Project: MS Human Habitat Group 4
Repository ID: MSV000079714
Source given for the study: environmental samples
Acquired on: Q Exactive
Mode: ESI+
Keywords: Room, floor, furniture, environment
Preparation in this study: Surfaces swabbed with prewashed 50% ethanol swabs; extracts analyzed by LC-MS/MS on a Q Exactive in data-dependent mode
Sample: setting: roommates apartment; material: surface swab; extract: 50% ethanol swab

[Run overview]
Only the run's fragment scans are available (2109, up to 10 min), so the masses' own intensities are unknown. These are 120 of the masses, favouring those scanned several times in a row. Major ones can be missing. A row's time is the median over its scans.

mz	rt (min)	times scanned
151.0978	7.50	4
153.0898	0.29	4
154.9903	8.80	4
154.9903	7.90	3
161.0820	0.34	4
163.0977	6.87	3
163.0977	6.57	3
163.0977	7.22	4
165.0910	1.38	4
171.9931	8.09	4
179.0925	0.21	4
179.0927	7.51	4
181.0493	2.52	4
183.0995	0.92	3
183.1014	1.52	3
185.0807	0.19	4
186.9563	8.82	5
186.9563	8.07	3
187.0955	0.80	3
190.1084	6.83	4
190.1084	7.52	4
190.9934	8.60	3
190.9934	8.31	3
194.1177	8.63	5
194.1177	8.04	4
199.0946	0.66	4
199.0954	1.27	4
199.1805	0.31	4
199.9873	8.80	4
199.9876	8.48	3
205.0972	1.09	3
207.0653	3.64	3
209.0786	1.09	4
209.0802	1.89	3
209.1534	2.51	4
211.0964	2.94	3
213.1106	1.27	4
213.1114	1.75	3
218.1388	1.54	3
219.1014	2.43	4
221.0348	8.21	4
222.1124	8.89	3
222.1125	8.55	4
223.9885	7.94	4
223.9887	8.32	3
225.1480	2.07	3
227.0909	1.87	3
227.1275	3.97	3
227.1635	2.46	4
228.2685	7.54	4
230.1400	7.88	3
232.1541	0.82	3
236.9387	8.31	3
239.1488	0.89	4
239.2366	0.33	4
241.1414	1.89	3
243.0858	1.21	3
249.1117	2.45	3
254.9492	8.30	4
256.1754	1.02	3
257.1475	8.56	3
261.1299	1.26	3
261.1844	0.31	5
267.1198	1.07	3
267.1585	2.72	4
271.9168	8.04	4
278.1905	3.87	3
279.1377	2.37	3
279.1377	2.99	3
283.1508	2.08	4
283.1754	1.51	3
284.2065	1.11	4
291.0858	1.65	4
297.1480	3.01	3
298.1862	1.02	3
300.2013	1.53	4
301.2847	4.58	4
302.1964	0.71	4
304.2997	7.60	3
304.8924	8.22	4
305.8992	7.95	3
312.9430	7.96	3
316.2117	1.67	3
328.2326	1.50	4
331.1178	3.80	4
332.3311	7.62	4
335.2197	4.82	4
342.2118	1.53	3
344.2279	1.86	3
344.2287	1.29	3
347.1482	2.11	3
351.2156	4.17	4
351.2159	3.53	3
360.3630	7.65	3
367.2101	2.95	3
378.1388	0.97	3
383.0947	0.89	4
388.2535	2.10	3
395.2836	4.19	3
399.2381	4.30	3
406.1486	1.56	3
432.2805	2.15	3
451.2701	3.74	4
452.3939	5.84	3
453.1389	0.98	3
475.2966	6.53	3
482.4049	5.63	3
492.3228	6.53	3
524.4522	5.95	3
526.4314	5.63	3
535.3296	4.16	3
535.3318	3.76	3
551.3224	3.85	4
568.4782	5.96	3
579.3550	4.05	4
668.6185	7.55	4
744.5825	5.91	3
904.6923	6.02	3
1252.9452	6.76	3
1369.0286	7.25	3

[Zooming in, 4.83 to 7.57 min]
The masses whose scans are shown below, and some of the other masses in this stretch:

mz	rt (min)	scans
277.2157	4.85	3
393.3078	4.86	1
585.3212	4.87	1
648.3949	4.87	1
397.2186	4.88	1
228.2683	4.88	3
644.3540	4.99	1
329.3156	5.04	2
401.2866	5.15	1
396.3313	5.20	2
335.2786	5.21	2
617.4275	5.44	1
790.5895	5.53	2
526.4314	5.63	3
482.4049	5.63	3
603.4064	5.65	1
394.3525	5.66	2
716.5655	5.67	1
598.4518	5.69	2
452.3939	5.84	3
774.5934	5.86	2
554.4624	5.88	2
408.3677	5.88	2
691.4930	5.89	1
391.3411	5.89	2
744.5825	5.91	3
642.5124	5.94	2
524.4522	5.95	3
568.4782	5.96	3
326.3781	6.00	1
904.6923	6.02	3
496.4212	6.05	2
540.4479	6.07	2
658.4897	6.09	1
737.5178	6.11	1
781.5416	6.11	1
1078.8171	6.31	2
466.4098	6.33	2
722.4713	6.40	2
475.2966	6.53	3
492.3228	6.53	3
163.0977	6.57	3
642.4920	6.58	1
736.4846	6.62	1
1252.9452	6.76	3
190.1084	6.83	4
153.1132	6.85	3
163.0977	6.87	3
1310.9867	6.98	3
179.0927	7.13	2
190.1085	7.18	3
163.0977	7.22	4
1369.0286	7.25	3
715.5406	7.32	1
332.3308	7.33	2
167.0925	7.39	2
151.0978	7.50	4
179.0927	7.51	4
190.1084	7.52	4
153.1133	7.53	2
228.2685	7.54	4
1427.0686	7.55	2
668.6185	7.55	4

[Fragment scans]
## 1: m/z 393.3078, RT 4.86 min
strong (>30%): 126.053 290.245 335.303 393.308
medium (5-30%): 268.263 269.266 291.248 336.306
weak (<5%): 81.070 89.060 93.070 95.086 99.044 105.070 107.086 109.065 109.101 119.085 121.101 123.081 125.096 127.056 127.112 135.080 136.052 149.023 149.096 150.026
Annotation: [M+Na]+ of C21H42N2O3; probably Myristamidopropyl betaine, CCCCCCCCCCCCCC(=O)NCCC[N+](C)(C)CC(=O)[O-] or a near isomer. Estimated probability 0.70. Class: Carboxylic acids and derivatives.
Annotated peaks: 393.308: precursor | 335.303: C19H40N2NaO+ | 290.245: C17H33NNaO+ | 268.263: C17H34NO+ | 126.053: C4H9NNaO2+ | 125.096: C8H13O+ | 123.081: C8H11O+ | 109.101: C8H13+ | 109.065: C7H9O+ | 107.086: C8H11+ | 95.086: C7H11+ | 93.070: C7H9+

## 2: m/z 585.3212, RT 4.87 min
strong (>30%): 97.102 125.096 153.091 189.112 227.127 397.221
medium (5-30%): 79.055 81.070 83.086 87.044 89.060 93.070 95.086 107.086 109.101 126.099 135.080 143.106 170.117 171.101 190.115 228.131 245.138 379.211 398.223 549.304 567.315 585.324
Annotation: Low-mass fragments fit 135.080 C9H11O+, 125.096 C8H13O+, 109.101 C8H13+, 107.086 C8H11+, 97.102 C7H13+, 95.086 C7H11+, 93.070 C7H9+, 89.060 C4H9O2+, 87.044 C4H7O2+, 83.086 C6H11+, 81.070 C6H9+, 79.055 C6H7+. Formula: undetermined. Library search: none.

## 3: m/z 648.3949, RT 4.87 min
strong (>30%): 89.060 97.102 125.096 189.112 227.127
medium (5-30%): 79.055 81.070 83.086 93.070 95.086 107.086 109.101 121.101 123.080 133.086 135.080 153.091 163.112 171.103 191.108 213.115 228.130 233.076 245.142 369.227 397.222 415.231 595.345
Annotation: Tentative composition C32H58NO12+.
Annotated peaks: 415.231: C21H35O8+ | 397.222: C21H33O7+ | 369.227: C20H33O6+ | 245.142: C15H19NO2+• | 227.127: C12H19O4+ | 213.115: C14H15NO+• | 189.112: C9H17O4+ | 171.103: C12H13N+• | 163.112: C11H15O+ | 153.091: C9H13O2+ | 135.080: C9H11O+ | 125.096: C8H13O+ | 123.080: C8H11O+ | 121.101: C9H13+ | 109.101: C8H13+ | 107.086: C8H11+ | 97.102: C7H13+ | 95.086: C7H11+ | 93.070: C7H9+ | 89.060: C4H9O2+ | 83.086: C6H11+ | 81.070: C6H9+ | 79.055: C6H7+

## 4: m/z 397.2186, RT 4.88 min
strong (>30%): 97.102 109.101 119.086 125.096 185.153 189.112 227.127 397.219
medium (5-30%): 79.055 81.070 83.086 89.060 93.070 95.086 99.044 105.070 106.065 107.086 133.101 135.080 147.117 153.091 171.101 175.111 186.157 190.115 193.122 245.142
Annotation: Low-mass fragments fit 147.117 C11H15+, 125.096 C8H13O+, 119.086 C9H11+, 109.101 C8H13+, 107.086 C8H11+, 106.065 C7H8N+, 105.070 C8H9+, 99.044 C5H7O2+, 97.102 C7H13+, 95.086 C7H11+, 93.070 C7H9+, 89.060 C4H9O2+, 83.086 C6H11+, 81.070 C6H9+, 79.055 C6H7+. Formula: undetermined. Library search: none.

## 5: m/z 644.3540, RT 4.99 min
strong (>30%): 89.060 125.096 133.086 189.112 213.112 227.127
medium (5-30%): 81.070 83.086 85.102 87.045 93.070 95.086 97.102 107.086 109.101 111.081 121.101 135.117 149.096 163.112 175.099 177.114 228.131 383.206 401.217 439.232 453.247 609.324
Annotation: Low-mass fragments fit 149.096 C10H13O+, 135.117 C10H15+, 125.096 C8H13O+, 121.101 C9H13+, 111.081 C7H11O+, 109.101 C8H13+, 107.086 C8H11+, 97.102 C7H13+, 95.086 C7H11+, 93.070 C7H9+, 89.060 C4H9O2+, 87.045 C4H7O2+, 85.102 C6H13+, 83.086 C6H11+, 81.070 C6H9+. Ranked ion formulas (unconfirmed): C34H50N3O9+, score 0.12. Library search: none.

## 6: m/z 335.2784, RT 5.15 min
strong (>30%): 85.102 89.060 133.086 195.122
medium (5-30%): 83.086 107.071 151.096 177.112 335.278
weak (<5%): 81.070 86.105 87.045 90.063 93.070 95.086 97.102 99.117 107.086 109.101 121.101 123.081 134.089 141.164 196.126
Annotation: [M+H]+ of C18H38O5; a weak lead is 2-[2-[2-(2-decoxyethoxy)ethoxy]ethoxy]ethanol, CCCCCCCCCCOCCOCCOCCOCCO or something close to it. Estimated probability 0.55.
Annotated peaks: 335.278: precursor | 195.122: C8H19O5+ | 151.096: C6H15O4+ | 107.071: C4H11O3+ | 99.117: C7H15+ | 85.102: C6H13+ | 83.086: C6H11+

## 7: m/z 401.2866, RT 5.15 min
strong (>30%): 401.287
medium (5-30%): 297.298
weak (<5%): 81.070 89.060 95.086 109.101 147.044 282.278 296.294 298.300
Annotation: Composition C20H42NaO6+; not identified further. This ion alone may not settle the call.

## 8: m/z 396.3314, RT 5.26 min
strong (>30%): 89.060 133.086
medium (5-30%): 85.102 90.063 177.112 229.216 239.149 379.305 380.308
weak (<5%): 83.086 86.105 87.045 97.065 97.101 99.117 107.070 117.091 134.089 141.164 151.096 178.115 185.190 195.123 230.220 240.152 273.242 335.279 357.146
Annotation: [M+NH4]+ of C20H42O6; a weak lead is 2-[2-[2-[2-(2-decoxyethoxy)ethoxy]ethoxy]ethoxy]ethanol, CCCCCCCCCCOCCOCCOCCOCCOCCO or something close to it. Estimated probability 0.51. Class: Organooxygen compounds.
Annotated peaks: 379.305: C20H43O6+ | 239.149: C10H23O6+ | 177.112: C8H17O4+ | 151.096: C6H15O4+ | 89.060: C4H9O2+ | 85.102: C6H13+

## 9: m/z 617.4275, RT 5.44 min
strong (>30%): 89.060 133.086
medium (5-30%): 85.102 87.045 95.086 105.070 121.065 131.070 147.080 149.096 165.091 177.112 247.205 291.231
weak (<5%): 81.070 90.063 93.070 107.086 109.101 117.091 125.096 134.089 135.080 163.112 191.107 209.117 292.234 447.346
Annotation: [M+H]+ of C33H60O10; probably Nonoxynol-9, CCCCCCCCCc1ccc(OCCOCCOCCOCCOCCOCCOCCOCCOCCO)cc1 or a near isomer. Estimated probability 0.81.
Annotated peaks: 291.231: C19H31O2+ | 247.205: C17H27O+ | 177.112: C8H17O4+ | 165.091: C10H13O2+ | 149.096: C10H13O+ | 147.080: C10H11O+ | 135.080: C9H11O+ | 131.070: C6H11O3+ | 121.065: C8H9O+ | 109.101: C8H13+ | 107.086: C8H11+ | 105.070: C8H9+ | 95.086: C7H11+ | 93.070: C7H9+ | 89.060: C4H9O2+ | 87.045: C4H7O2+ | 85.102: C6H13+ | 81.070: C6H9+
Chance of each structure for C33H60O10 [M+H]+: Nonoxynol-9, CCCCCCCCCc1ccc(OCCOCCOCCOCCOCCOCCOCCOCCOCCO)cc1: 0.49 | CCC(C)CCC(CC)c1ccc(OCCOCCOCCOCCOCCOCCOCCOCCOCCO)cc1: 0.10 | CCCCCCCCCc1ccccc1OCCOCCOCCOCCOCCOCCOCCOCCOCCO: 0.06 | CCC(C)CC(C)(CC)c1ccc(OCCOCCOCCOCCOCCOCCOCCOCCOCCO)cc1: 0.04 | something else: 0.31

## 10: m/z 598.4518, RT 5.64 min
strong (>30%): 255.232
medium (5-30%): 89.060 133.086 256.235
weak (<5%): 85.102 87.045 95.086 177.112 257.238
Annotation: [M+NH4]+ of C30H60O10; a weak lead is CCCCCCCCCCCCCC(=O)OCCOCCOCCOCCOCCOCCOCCOCCO or something close to it. Estimated probability 0.66. Class: Fatty Acyls.
Annotated peaks: 255.232: C16H31O2+ | 89.060: C4H9O2+

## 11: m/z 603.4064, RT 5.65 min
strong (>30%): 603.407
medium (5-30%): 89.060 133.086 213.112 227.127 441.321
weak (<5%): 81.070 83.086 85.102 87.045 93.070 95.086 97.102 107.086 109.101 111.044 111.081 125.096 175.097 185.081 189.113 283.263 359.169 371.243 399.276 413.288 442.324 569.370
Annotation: Comes out with scan 10, and together they fit one molecule, C30H60O10, as [M+NH4]+ there and [M+Na]+ here. That would make the ion C30H60NaO10+.
Annotated peaks: 603.407: precursor | 441.321: C23H46NaO6+ | 413.288: C21H42NaO6+ | 359.169: C15H28NaO8+ | 283.263: C18H35O2+ | 227.127: C12H19O4+ | 213.112: C11H17O4+ | 189.113: C9H17O4+ | 185.081: C9H13O4+ | 175.097: C8H15O4+ | 125.096: C8H13O+ | 111.081: C7H11O+ | 111.044: C6H7O2+ | 109.101: C8H13+ | 107.086: C8H11+ | 97.102: C7H13+ | 95.086: C7H11+ | 93.070: C7H9+ | 89.060: C4H9O2+ | 87.045: C4H7O2+ | 85.102: C6H13+ | 83.086: C6H11+ | 81.070: C6H9+

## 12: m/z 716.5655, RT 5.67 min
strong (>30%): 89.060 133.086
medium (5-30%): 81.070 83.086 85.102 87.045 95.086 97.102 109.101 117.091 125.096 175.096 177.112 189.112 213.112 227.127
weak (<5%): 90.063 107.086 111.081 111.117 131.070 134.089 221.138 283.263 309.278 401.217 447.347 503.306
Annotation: Ranked ion formulas (unconfirmed): C40H78NO9+, score 0.85. If right, neutral C40H77NO9, [M+H]+. Assuming C40H78NO9+: fragments: 309.278 C20H37O2+, 283.263 C18H35O2+, 227.127 C12H19O4+, 213.112 C11H17O4+, 189.112 C9H17O4+, 175.096 C8H15O4+, 131.070 C6H11O3+, 125.096 C8H13O+, 117.091 C6H13O2+, 111.081 C7H11O+, 109.101 C8H13+, 107.086 C8H11+, 97.102 C7H13+, 95.086 C7H11+, 87.045 C4H7O2+, 85.102 C6H13+, 83.086 C6H11+, 81.070 C6H9+. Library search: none.

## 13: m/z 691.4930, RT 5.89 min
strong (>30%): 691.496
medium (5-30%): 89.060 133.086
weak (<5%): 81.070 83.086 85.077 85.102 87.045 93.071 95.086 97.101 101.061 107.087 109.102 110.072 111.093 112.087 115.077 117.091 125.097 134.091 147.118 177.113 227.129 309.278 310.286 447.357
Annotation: Low-mass fragments fit 117.091 C6H13O2+, 112.087 C5H10N3+, 110.072 C5H8N3+, 97.101 C7H13+, 95.086 C7H11+, 89.060 C4H9O2+, 87.045 C4H7O2+, 83.086 C6H11+, 81.070 C6H9+. Formula: undetermined. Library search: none.

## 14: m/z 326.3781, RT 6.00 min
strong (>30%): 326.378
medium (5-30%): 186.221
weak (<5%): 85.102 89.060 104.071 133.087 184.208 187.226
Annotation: [M]+ of C22H48N; a weak lead is Didecyl-dimethylammonium, CCCCCCCCCC[N+](C)(C)CCCCCCCCCC or something close to it. Estimated probability 0.61. Class: Organonitrogen compounds.
Annotated peaks: 326.378: precursor | 186.221: C12H28N+

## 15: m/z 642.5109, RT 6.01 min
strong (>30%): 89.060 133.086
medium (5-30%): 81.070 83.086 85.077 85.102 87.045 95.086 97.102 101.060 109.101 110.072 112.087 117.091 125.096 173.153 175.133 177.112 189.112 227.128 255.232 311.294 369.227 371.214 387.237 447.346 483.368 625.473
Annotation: C33H72NO10+; most likely C33H68O10 as [M+NH4]+. No structure assigned. A better scan would help confirm this. Estimated probability 0.77.
Annotated peaks: 311.294: C20H39O2+ | 255.232: C16H31O2+ | 227.128: C12H19O4+ | 189.112: C9H17O4+ | 177.112: C8H17O4+ | 175.133: C9H19O3+ | 173.153: C10H21O2+ | 125.096: C8H13O+ | 117.091: C6H13O2+ | 109.101: C8H13+ | 101.060: C5H9O2+ | 97.102: C7H13+ | 95.086: C7H11+ | 89.060: C4H9O2+ | 87.045: C4H7O2+ | 85.102: C6H13+ | 83.086: C6H11+ | 81.070: C6H9+
Chance of each structure for C33H68O10 [M+NH4]+: CCCCCCCCCCCCCCCOCCOCCOCCOCCOCCOCCOCCOCCOCCO: 0.37 | something else: 0.63

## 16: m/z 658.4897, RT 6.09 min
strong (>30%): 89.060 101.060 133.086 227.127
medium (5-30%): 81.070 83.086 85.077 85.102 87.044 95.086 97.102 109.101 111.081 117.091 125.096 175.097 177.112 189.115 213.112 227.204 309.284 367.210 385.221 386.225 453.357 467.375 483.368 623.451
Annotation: Low-mass fragments fit 125.096 C8H13O+, 117.091 C6H13O2+, 111.081 C7H11O+, 109.101 C8H13+, 101.060 C5H9O2+, 97.102 C7H13+, 95.086 C7H11+, 89.060 C4H9O2+, 87.044 C4H7O2+, 85.102 C6H13+, 85.077 C4H9N2+, 83.086 C6H11+, 81.070 C6H9+. Ranked ion formulas (unconfirmed): C36H68NO9+, score 0.30. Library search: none.

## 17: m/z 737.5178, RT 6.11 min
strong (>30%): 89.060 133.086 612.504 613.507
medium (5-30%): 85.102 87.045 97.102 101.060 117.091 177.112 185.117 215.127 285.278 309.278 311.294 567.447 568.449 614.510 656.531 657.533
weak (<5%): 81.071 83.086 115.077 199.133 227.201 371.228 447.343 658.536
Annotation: Low-mass fragments fit 117.091 C6H13O2+, 101.060 C5H9O2+, 97.102 C7H13+, 89.060 C4H9O2+, 87.045 C4H7O2+, 85.102 C6H13+. Formula: undetermined. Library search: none.

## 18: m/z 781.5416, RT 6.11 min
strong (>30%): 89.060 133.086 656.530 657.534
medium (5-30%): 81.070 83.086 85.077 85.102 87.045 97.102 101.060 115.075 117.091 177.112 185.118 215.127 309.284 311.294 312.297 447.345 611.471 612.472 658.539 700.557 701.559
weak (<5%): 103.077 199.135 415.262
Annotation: Low-mass fragments fit 117.091 C6H13O2+, 115.075 C6H11O2+, 101.060 C5H9O2+, 97.102 C7H13+, 89.060 C4H9O2+, 87.045 C4H7O2+, 83.086 C6H11+, 81.070 C6H9+. Formula: undetermined. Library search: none.

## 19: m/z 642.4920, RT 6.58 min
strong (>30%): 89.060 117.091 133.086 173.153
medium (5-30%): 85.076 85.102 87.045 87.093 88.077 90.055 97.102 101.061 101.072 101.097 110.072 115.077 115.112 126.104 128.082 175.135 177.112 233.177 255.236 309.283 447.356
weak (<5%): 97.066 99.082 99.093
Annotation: Tentative composition C36H68NO8+. Estimated probability 0.60.
Annotated peaks: 233.177: C15H23NO+• | 175.135: C12H17N+• | 173.153: C10H21O2+ | 117.091: C6H13O2+ | 115.112: C7H15O+ | 97.102: C7H13+ | 90.055: C3H8NO2+ | 87.045: C4H7O2+

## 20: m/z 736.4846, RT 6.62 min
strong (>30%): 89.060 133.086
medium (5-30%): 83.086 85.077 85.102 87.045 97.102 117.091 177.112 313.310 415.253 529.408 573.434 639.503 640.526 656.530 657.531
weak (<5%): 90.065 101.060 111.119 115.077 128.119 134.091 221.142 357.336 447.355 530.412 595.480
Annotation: [M+NH4]+ of C34H70O13S; a weak lead is CCCCCCCCCCCCCCCCOCCOCCOCCOCCOCCOCCOCCOCCOCCOS(=O)(=O)O or something close to it. Estimated probability 0.56.
Annotated peaks: 639.503: C34H71O10+ | 595.480: C32H67O9+ | 573.434: C32H61O8+ | 415.253: C18H39O10+ | 357.336: C22H45O3+ | 313.310: C20H41O2+ | 177.112: C8H17O4+ | 117.091: C6H13O2+ | 101.060: C5H9O2+ | 97.102: C7H13+ | 89.060: C4H9O2+ | 87.045: C4H7O2+ | 85.102: C6H13+ | 83.086: C6H11+

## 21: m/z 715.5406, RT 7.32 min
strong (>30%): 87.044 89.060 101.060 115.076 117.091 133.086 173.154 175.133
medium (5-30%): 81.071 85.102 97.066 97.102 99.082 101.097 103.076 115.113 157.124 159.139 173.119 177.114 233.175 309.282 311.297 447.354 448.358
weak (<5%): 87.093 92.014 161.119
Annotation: Low-mass fragments fit 173.154 C10H21O2+, 159.139 C9H19O2+, 117.091 C6H13O2+, 115.076 C6H11O2+, 103.076 C5H11O2+, 101.060 C5H9O2+, 89.060 C4H9O2+, 87.044 C4H7O2+. Formula: undetermined. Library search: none.

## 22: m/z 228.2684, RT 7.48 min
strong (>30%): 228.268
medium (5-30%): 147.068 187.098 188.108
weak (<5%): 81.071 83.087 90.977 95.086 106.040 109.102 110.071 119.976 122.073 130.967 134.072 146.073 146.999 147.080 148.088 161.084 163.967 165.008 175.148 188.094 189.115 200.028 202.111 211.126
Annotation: Tentative composition C15H34N+. This spectrum alone may not be enough to confirm it.

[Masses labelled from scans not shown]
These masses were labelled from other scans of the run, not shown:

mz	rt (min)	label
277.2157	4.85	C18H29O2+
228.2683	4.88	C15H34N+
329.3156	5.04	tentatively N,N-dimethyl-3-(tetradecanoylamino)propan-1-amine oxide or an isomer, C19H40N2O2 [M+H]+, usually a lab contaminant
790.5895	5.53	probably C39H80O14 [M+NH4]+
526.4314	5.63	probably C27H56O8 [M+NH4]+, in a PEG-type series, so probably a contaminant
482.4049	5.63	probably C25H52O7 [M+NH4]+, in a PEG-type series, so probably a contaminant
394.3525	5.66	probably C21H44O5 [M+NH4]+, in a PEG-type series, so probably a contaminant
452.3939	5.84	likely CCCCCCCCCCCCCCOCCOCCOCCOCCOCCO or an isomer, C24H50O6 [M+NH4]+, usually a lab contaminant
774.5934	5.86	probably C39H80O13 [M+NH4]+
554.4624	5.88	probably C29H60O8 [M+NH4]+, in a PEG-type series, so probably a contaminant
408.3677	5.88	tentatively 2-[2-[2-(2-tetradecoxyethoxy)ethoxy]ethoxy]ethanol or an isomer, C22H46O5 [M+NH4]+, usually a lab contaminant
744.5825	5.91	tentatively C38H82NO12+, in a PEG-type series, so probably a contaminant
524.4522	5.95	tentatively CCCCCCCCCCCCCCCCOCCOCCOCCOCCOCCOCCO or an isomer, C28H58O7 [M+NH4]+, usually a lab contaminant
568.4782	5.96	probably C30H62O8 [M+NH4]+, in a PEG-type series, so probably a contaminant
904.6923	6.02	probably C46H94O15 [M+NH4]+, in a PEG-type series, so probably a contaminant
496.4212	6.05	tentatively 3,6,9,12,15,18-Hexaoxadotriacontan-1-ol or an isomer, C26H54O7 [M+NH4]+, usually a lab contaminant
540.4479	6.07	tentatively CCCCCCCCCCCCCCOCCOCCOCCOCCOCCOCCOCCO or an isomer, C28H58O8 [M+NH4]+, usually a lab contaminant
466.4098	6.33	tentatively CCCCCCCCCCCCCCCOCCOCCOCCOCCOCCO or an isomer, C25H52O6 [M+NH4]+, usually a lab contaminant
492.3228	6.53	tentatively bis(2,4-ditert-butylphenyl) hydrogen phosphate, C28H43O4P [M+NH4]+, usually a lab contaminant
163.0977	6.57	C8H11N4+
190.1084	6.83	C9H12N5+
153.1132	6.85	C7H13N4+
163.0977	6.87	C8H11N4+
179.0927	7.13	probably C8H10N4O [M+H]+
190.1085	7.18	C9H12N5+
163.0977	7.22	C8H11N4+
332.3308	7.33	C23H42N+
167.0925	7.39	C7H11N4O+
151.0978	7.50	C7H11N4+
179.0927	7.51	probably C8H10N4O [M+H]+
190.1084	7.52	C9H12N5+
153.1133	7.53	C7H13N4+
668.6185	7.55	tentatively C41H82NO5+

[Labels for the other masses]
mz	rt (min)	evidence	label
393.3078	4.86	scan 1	likely Myristamidopropyl betaine or an isomer, C21H42N2O3 [M+Na]+, usually a lab contaminant
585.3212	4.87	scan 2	unassigned
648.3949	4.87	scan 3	tentatively C32H58NO12+
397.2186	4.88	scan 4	unassigned
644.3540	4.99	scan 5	unassigned
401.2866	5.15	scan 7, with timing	probably [M+Na]+ of the molecule that gives 396.3313 (C20H42O6), usually a lab contaminant
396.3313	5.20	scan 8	tentatively 2-[2-[2-[2-(2-decoxyethoxy)ethoxy]ethoxy]ethoxy]ethanol or an isomer, C20H42O6 [M+NH4]+, usually a lab contaminant
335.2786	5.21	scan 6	tentatively 2-[2-[2-(2-decoxyethoxy)ethoxy]ethoxy]ethanol or an isomer, C18H38O5 [M+H]+, usually a lab contaminant
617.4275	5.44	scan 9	likely Nonoxynol-9 or an isomer, C33H60O10 [M+H]+, usually a lab contaminant
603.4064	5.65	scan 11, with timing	probably [M+Na]+ of the molecule that gives 598.4518 (tentatively CCCCCCCCCCCCCC(=O)OCCOCCOCCOCCOCCOCCOCCOCCO or an isomer), usually a lab contaminant
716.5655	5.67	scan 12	unassigned
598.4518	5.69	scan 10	tentatively CCCCCCCCCCCCCC(=O)OCCOCCOCCOCCOCCOCCOCCOCCO or an isomer, C30H60O10 [M+NH4]+, usually a lab contaminant
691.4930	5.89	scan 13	unassigned
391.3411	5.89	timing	probably [M+H]+ of the molecule that gives 408.3677 (C22H46O5), usually a lab contaminant
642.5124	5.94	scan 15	probably C33H68O10 [M+NH4]+
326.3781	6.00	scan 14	tentatively Didecyl-dimethylammonium or an isomer, C22H48N [M]+, usually a lab contaminant
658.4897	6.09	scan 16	unassigned
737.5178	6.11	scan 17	unassigned
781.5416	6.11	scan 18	unassigned
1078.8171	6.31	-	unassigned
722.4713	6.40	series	probably a PEG-type polymer or detergent, in a series with steps of C2H4O
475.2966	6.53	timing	probably [M+H]+ of the molecule that gives 492.3228 (C28H43O4P), usually a lab contaminant
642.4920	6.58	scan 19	tentatively C36H68NO8+
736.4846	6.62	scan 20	tentatively CCCCCCCCCCCCCCCCOCCOCCOCCOCCOCCOCCOCCOCCOCCOS(=O)(=O)O or an isomer, C34H70O13S [M+NH4]+, usually a lab contaminant
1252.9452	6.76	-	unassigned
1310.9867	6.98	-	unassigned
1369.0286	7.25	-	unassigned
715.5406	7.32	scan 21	unassigned
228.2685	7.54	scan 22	tentatively C15H34N+
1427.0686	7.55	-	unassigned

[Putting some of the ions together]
- At 5.20 min, 2 masses probably come from one molecule, tentatively 2-[2-[2-[2-(2-decoxyethoxy)ethoxy]ethoxy]ethoxy]ethanol or an isomer (C20H42O6), usually a lab contaminant: 396.3313 [M+NH4]+ and 401.2866 [M+Na]+.
- At 5.69 min, 2 masses probably come from one molecule, tentatively CCCCCCCCCCCCCC(=O)OCCOCCOCCOCCOCCOCCOCCOCCO or an isomer (C30H60O10), usually a lab contaminant: 598.4518 [M+NH4]+ and 603.4064 [M+Na]+.
- At 5.88 min, 2 masses probably come from one molecule, tentatively 2-[2-[2-(2-tetradecoxyethoxy)ethoxy]ethoxy]ethanol or an isomer (C22H46O5), usually a lab contaminant: 408.3677 [M+NH4]+ and 391.3411 [M+H]+.
- At 6.53 min, 2 masses probably come from one molecule, tentatively bis(2,4-ditert-butylphenyl) hydrogen phosphate (C28H43O4P), usually a lab contaminant: 492.3228 [M+NH4]+ and 475.2966 [M+H]+.